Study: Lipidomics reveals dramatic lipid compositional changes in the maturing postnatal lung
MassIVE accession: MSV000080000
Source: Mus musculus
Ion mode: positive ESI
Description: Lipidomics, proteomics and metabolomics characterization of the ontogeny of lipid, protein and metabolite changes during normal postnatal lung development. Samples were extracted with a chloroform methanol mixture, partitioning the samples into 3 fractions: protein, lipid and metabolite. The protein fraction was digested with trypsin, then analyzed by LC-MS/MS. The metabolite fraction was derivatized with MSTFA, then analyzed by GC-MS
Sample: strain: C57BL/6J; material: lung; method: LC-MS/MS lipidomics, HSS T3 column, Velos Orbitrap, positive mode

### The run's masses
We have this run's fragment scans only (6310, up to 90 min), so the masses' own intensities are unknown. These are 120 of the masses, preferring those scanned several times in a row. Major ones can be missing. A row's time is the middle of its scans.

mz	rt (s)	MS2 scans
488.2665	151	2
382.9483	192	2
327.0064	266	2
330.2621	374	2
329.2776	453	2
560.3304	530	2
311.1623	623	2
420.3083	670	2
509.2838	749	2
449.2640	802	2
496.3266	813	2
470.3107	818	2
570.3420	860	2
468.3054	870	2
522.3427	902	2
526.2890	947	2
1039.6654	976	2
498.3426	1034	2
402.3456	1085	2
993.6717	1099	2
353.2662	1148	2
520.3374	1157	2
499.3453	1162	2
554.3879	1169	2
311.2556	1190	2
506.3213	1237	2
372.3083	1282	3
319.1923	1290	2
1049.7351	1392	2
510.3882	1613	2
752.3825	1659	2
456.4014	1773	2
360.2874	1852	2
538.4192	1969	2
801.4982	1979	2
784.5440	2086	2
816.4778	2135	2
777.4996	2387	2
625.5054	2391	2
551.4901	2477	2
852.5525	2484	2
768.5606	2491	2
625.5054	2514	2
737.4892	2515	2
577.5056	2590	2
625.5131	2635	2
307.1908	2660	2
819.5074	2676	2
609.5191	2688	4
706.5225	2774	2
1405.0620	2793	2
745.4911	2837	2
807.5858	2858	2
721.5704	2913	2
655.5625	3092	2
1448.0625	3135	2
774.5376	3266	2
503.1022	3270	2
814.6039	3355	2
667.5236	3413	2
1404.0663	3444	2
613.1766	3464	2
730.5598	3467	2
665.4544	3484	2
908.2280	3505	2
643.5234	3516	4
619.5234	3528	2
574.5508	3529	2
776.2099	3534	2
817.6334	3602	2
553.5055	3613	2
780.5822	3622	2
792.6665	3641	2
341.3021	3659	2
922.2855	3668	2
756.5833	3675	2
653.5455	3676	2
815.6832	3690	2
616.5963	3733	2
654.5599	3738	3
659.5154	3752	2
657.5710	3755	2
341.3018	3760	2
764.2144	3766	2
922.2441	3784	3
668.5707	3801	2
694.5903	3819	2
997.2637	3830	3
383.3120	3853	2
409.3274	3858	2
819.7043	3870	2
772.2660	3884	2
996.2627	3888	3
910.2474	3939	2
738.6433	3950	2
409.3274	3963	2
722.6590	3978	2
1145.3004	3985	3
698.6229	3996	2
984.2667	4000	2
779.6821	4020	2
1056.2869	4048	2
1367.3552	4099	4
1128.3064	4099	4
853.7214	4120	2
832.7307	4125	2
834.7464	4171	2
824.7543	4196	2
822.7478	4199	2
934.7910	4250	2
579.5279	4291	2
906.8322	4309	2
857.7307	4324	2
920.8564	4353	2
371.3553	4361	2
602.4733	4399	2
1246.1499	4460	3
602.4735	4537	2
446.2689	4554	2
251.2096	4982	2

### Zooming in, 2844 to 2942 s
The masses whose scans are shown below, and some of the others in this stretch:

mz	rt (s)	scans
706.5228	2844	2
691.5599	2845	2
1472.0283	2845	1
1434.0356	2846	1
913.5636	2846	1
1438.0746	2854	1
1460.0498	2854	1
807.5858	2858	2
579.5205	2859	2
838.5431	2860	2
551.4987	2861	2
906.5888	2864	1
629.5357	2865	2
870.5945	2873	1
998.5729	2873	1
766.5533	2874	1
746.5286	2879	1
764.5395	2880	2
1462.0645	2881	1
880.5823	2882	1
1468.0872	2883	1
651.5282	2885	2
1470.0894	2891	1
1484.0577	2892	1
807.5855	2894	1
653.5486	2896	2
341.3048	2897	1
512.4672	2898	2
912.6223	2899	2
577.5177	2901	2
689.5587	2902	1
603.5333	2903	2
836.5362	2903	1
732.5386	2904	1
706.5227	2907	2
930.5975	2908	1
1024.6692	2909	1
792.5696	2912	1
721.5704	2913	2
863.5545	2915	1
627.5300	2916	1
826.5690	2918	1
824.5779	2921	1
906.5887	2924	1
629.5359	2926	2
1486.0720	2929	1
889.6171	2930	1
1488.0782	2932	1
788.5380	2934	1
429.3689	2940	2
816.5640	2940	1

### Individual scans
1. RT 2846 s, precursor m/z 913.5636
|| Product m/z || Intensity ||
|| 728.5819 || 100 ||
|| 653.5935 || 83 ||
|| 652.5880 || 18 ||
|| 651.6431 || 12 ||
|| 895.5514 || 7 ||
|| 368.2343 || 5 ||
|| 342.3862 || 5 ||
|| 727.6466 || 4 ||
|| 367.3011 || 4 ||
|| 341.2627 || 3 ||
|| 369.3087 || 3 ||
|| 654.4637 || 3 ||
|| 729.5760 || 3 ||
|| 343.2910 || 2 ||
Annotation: A weak lead: PI 40:6, C49H83O13P, [M+H]+. What was isolated is the M+2 isotope of that ion. Confidence 0.66.

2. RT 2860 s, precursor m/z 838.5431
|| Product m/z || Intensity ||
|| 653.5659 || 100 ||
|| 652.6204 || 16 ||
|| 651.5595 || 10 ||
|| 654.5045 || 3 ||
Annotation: Tentative composition C46H79NO10P+. What was isolated is the M+2 isotope of that ion.

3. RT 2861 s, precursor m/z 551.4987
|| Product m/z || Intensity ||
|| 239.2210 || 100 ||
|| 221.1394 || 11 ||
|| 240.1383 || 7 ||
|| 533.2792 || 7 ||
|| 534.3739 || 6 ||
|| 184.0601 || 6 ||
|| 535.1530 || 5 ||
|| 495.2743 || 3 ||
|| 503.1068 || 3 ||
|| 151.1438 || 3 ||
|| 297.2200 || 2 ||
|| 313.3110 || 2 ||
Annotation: Composition C35H67O4+; not identified further. A better scan would help confirm this.

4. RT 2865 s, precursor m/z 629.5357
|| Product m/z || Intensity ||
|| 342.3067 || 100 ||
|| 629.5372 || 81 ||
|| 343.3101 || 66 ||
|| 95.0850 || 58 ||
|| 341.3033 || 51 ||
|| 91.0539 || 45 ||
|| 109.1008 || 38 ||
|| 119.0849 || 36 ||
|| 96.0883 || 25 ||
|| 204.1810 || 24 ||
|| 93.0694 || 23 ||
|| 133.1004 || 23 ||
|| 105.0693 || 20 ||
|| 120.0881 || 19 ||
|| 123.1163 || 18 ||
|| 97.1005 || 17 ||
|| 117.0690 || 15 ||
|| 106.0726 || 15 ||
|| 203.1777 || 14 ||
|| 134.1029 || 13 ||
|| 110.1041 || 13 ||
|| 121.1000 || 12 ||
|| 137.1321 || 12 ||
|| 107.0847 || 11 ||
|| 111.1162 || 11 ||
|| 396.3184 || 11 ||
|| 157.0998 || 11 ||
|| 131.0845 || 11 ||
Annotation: Tentative composition C41H71O4+. What was isolated is the M+2 isotope of that ion. Confidence 0.54.

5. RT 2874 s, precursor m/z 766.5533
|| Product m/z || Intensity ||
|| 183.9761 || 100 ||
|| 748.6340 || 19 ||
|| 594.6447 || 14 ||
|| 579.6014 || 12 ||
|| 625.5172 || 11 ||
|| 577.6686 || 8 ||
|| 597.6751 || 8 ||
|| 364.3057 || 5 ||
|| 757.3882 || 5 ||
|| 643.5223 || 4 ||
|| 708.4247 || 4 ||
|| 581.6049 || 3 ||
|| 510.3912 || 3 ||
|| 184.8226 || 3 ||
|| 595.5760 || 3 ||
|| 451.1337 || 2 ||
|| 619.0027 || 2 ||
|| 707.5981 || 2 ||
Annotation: Tentative composition C40H81NO10P+. Confidence 0.67.
Peaks: 579.6014 C39H79O2+ (CH2NO8P lost)

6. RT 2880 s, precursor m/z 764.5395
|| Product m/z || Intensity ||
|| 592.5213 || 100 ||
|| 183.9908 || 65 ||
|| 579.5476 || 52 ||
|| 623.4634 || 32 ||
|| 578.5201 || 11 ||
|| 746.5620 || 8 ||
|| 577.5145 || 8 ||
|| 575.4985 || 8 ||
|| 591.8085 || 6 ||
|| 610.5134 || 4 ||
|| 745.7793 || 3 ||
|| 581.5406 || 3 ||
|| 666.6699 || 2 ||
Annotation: Tentative composition C40H79NO10P+. Confidence 0.58.
Peaks: 623.4634 C33H68O8P+ (C7H11NO2 lost); 610.5134 C33H73NO6P+ (C7H6O4 lost); 577.5145 C37H69O4+ (C3H10NO6P lost); 575.4985 C37H67O4+; 183.9908 C7H5O4P+•

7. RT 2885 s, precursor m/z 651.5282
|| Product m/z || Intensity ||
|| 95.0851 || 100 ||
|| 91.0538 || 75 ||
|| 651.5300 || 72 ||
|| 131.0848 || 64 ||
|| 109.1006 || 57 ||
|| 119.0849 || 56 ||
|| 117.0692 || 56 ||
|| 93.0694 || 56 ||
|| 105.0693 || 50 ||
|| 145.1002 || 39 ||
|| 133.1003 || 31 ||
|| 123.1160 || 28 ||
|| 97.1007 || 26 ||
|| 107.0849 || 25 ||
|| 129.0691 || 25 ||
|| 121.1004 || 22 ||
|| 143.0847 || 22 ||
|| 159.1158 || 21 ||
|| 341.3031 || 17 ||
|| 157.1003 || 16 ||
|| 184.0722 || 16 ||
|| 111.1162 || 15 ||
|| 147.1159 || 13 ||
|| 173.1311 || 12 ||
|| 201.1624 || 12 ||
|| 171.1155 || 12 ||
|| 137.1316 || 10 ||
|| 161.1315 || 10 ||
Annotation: Ion C43H71O4+, likely [M+H-H2O]+ of C43H72O5; structure open. Confidence 0.95. Likely class: Glycerolipids.
Peaks: 651.5300 precursor; 341.3031 C21H41O3+; 201.1624 C15H21+; 173.1311 C13H17+; 171.1155 C13H15+; 161.1315 C12H17+; 159.1158 C12H15+; 157.1003 C12H13+; 147.1159 C11H15+; 145.1002 C11H13+; 143.0847 C11H11+; 137.1316 C10H17+; 133.1003 C10H13+; 131.0848 C10H11+; 129.0691 C10H9+; 123.1160 C9H15+; 121.1004 C9H13+; 119.0849 C9H11+; 117.0692 C9H9+; 111.1162 C8H15+; 109.1006 C8H13+; 107.0849 C8H11+; 105.0693 C8H9+; 97.1007 C7H13+; 95.0851 C7H11+; 93.0694 C7H9+; 91.0538 C7H7+

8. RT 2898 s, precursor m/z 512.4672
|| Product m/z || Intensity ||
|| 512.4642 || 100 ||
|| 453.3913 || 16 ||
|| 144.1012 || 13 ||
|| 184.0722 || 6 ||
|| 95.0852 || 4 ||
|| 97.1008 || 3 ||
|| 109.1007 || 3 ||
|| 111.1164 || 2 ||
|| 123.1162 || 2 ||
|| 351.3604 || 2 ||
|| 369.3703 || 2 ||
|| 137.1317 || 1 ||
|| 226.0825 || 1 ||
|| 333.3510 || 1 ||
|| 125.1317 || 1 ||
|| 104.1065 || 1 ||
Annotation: By mass alone: 144.1012 C7H14NO2+, 137.1317 C10H17+, 125.1317 C9H17+, 123.1162 C9H15+, 111.1164 C8H15+, 109.1007 C8H13+, 97.1008 C7H13+, 95.0852 C7H11+. No confident formula. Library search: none.

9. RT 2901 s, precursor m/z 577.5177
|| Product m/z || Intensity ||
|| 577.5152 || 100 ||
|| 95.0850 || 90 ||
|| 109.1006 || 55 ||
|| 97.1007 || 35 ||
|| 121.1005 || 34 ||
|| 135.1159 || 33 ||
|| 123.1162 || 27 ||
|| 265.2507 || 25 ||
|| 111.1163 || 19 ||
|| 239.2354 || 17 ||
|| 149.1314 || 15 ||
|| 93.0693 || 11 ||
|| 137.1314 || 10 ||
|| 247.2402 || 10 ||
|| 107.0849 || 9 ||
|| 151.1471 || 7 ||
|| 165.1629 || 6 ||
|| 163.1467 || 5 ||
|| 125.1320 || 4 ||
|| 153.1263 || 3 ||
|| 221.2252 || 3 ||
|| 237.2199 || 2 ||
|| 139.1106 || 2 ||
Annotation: Composition C37H69O4+; not identified further. Confidence 1.00. Likely class: Glycerolipids.
Peaks: 577.5152 precursor; 265.2507 C18H33O+; 247.2402 C18H31+; 239.2354 C16H31O+; 165.1629 C12H21+; 163.1467 C12H19+; 151.1471 C11H19+; 149.1314 C11H17+; 137.1314 C10H17+; 135.1159 C10H15+; 125.1320 C9H17+; 123.1162 C9H15+; 121.1005 C9H13+; 111.1163 C8H15+; 109.1006 C8H13+; 107.0849 C8H11+; 97.1007 C7H13+; 95.0850 C7H11+; 93.0693 C7H9+

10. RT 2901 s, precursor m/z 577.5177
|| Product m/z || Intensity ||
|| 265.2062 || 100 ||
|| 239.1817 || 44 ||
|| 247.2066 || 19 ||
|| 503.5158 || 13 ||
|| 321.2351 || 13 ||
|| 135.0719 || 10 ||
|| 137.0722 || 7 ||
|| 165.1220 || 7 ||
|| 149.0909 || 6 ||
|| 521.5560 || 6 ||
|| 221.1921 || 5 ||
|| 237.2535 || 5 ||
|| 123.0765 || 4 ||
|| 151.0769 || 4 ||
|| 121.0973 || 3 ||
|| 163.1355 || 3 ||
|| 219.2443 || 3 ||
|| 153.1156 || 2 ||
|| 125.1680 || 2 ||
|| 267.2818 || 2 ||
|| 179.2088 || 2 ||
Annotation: By mass alone: 165.1220 C6H17N2O3+, 149.0909 C5H13N2O3+. No confident formula. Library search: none.

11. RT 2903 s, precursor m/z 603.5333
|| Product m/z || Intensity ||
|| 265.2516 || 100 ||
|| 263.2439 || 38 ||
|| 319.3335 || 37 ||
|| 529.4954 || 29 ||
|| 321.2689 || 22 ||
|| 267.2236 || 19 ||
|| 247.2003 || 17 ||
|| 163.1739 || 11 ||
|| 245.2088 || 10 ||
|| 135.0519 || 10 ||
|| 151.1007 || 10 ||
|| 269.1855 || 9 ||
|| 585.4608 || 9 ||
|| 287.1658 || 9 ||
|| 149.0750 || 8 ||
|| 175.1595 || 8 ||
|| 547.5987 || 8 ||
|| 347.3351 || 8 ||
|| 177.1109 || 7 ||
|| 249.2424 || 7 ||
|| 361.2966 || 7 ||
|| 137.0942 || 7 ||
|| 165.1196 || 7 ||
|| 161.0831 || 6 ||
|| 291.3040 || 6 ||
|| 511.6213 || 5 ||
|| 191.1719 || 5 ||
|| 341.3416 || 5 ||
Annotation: Ion C39H71O4+, likely [M+H-H2O]+ of C39H72O5; structure open. A better scan would help confirm this. Confidence 0.70.
Peaks: 529.4954 C36H65O2+ (C3H6O2 lost); 319.3335 C23H43+; 291.3040 C21H39+; 265.2516 C18H33O+; 245.2088 C14H29O3+

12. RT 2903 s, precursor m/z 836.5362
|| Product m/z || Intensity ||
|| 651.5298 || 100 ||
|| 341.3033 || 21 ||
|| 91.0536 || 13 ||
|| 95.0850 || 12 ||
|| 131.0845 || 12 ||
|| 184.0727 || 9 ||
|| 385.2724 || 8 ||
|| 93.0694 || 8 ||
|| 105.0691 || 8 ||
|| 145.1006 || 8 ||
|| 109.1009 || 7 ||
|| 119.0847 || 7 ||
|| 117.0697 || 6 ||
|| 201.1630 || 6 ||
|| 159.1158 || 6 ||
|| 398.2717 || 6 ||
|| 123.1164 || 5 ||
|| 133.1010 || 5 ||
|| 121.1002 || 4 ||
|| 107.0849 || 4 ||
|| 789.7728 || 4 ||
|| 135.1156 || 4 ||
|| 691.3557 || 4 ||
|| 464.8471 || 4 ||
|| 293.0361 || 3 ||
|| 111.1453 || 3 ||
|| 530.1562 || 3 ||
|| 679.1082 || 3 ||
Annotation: [M+H]+ of PS 40:6, C46H78NO10P (rule-based lipid annotation). Sum composition; the individual chains are not resolved.
Peaks: 385.2724 C25H37O3+; 341.3033 C21H41O3+; 201.1630 C15H21+; 159.1158 C12H15+; 145.1006 C11H13+; 133.1010 C10H13+; 131.0845 C10H11+; 123.1164 C9H15+; 121.1002 C9H13+; 119.0847 C9H11+; 117.0697 C9H9+; 109.1009 C8H13+; 107.0849 C8H11+; 105.0691 C8H9+; 95.0850 C7H11+; 93.0694 C7H9+; 91.0536 C7H7+

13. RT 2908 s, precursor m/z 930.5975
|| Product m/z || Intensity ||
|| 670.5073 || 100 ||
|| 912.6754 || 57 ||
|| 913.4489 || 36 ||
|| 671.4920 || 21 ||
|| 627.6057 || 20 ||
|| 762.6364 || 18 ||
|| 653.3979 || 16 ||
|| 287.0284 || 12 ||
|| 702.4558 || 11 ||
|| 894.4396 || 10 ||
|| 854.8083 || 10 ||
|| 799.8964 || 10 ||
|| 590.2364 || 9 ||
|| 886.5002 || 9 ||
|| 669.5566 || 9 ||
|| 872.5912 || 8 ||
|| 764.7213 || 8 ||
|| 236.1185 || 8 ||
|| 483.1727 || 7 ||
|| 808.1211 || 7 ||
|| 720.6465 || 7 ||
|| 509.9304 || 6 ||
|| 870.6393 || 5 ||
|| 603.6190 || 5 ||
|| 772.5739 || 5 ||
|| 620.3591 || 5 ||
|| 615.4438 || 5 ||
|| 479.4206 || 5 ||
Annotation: Tentative composition C49H89NO13P+. A better scan would help confirm this.

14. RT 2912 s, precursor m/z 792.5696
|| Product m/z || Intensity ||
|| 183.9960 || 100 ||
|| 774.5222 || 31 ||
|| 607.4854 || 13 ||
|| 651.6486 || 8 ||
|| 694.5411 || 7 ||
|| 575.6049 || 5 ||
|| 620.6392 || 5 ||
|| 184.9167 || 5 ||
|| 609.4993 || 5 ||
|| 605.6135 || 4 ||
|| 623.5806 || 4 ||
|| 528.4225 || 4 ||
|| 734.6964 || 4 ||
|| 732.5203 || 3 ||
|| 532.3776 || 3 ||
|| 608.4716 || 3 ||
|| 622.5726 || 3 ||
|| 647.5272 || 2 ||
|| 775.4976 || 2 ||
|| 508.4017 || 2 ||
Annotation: Tentative composition C42H83NO10P+.

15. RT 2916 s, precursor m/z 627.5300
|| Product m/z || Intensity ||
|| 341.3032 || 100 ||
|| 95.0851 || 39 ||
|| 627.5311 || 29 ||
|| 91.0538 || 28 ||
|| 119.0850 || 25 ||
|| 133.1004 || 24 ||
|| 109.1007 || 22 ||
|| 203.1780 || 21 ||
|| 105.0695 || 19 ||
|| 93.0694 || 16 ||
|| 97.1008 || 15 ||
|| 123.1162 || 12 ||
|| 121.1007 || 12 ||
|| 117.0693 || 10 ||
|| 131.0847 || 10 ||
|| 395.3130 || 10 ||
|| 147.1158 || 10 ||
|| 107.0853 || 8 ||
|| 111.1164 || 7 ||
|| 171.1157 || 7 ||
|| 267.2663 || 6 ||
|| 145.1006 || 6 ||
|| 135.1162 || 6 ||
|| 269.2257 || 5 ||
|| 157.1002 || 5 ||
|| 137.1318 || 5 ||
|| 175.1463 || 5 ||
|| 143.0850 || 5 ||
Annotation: Ion C41H71O4+, likely [M+H-H2O]+ of C41H72O5; structure open. Confidence 0.95. Likely class: Glycerolipids.
Peaks: 627.5311 precursor; 395.3130 C24H43O4+; 341.3032 C21H41O3+; 269.2257 C20H29+; 267.2663 C18H35O+; 203.1780 C15H23+; 175.1463 C13H19+; 171.1157 C13H15+; 157.1002 C12H13+; 147.1158 C11H15+; 145.1006 C11H13+; 143.0850 C11H11+; 137.1318 C10H17+; 135.1162 C10H15+; 133.1004 C10H13+; 131.0847 C10H11+; 123.1162 C9H15+; 121.1007 C9H13+; 119.0850 C9H11+; 117.0693 C9H9+; 111.1164 C8H15+; 109.1007 C8H13+; 107.0853 C8H11+; 105.0695 C8H9+; 97.1008 C7H13+; 95.0851 C7H11+; 93.0694 C7H9+; 91.0538 C7H7+

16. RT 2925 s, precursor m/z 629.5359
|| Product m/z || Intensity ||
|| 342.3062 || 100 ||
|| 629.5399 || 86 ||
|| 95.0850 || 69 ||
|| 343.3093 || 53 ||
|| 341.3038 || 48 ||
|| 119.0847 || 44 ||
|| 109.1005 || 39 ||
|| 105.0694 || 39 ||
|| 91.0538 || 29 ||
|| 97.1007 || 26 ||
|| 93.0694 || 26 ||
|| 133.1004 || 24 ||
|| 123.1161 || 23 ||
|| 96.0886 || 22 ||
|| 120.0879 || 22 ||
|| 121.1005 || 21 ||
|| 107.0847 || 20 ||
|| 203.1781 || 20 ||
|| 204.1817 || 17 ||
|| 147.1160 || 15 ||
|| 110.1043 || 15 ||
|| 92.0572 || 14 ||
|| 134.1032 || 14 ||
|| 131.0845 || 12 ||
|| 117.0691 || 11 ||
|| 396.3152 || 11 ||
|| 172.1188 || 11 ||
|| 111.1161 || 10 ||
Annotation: By mass alone: 147.1160 C11H15+, 133.1004 C10H13+, 131.0845 C10H11+, 123.1161 C9H15+, 121.1005 C9H13+, 119.0847 C9H11+, 117.0691 C9H9+, 111.1161 C8H15+, 109.1005 C8H13+, 107.0847 C8H11+, 105.0694 C8H9+, 97.1007 C7H13+, 95.0850 C7H11+, 93.0694 C7H9+, 91.0538 C7H7+. No confident formula. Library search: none.

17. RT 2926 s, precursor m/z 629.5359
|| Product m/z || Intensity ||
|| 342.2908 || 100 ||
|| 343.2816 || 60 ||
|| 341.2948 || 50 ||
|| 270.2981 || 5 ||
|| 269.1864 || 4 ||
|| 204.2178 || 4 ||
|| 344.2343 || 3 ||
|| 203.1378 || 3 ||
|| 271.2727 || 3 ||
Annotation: Tentative composition C41H71O4+.

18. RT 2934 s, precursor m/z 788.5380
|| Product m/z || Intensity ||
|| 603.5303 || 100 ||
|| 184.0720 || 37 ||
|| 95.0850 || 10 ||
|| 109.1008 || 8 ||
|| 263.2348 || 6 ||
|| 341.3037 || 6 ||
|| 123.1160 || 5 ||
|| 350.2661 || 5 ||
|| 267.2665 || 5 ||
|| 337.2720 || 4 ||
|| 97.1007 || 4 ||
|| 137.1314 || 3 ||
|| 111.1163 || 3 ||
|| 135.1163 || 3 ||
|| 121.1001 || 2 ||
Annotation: Level 3: PS 36:2 | C42H78NO10P | [M+H]+. Only the total of carbons and double bonds is known.
Peaks: 603.5303 C39H71O4+ (C3H8NO6P lost); 350.2661 C21H36NO3+; 341.3037 C21H41O3+; 337.2720 C21H37O3+; 267.2665 C18H35O+; 263.2348 C18H31O+; 123.1160 C9H15+; 109.1008 C8H13+; 95.0850 C7H11+

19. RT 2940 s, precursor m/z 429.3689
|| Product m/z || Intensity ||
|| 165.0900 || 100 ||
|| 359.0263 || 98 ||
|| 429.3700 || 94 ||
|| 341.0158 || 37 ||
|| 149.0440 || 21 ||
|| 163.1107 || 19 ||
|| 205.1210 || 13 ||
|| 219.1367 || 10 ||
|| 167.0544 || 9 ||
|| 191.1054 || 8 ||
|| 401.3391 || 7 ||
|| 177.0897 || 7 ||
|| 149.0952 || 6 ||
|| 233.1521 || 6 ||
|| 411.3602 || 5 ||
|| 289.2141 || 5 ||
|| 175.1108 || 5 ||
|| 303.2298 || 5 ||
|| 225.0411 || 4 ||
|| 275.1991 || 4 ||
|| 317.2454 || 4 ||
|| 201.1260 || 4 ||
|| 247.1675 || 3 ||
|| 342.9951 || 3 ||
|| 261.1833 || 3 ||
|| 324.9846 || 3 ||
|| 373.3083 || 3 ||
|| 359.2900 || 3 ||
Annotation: Composition C29H49O2+; not identified further.

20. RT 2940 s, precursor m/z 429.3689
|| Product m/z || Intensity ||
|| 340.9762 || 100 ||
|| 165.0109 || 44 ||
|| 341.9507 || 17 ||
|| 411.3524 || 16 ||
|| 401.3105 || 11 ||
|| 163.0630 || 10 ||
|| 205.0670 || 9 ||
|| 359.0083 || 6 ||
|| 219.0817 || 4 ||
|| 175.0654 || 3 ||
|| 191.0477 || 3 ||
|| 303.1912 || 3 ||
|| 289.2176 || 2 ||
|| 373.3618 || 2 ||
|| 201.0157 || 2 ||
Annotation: Composition C29H49O2+; not identified further. A better scan would help confirm this. Some main peaks are unassigned, so the spectrum may be mixed.

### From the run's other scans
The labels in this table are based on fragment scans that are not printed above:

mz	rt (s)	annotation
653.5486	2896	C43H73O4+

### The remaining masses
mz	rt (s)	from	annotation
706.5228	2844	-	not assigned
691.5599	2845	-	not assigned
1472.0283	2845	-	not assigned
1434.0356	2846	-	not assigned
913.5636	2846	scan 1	perhaps an isotope peak of C49H84O13P+
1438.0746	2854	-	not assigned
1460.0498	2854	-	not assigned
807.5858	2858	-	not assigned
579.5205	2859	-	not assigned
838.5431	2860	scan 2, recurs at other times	perhaps an isotope peak of C46H79NO10P+ (perhaps background, or a peak's tail)
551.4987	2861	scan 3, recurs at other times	probably C35H67O4+ (perhaps background, or a peak's tail)
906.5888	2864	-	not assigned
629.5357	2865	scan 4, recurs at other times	perhaps an isotope peak of C41H71O4+ (perhaps background, or a peak's tail)
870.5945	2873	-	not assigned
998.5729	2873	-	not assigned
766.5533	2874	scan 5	tentatively C40H81NO10P+
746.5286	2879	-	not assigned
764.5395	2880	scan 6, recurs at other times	tentatively C40H79NO10P+ (perhaps background, or a peak's tail)
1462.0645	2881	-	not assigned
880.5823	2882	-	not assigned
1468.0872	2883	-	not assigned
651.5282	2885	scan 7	probably C43H72O5 [M+H-H2O]+
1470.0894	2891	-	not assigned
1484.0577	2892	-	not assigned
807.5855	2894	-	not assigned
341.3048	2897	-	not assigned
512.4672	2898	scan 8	not assigned
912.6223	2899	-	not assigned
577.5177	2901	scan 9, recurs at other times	C37H69O4+ (perhaps background, or a peak's tail)
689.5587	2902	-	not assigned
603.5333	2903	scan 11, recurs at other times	probably C39H72O5 [M+H-H2O]+ (perhaps background, or a peak's tail)
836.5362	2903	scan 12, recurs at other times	PS 40:6, C46H78NO10P [M+H]+ (perhaps background, or a peak's tail)
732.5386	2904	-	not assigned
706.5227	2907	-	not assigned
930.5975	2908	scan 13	tentatively C49H89NO13P+
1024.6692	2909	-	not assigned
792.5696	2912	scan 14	tentatively C42H83NO10P+
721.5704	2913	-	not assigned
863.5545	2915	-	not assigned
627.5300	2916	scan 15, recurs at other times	probably C41H72O5 [M+H-H2O]+ (perhaps background, or a peak's tail)
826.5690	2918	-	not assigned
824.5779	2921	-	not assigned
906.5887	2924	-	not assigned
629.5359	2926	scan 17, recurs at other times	perhaps an isotope peak of C41H71O4+ (perhaps background, or a peak's tail)
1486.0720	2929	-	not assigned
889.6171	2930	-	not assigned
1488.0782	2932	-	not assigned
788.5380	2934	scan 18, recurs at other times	PS 36:2, C42H78NO10P [M+H]+ (perhaps background, or a peak's tail)
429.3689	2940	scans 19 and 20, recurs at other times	probably C29H49O2+ (perhaps background, or a peak's tail)
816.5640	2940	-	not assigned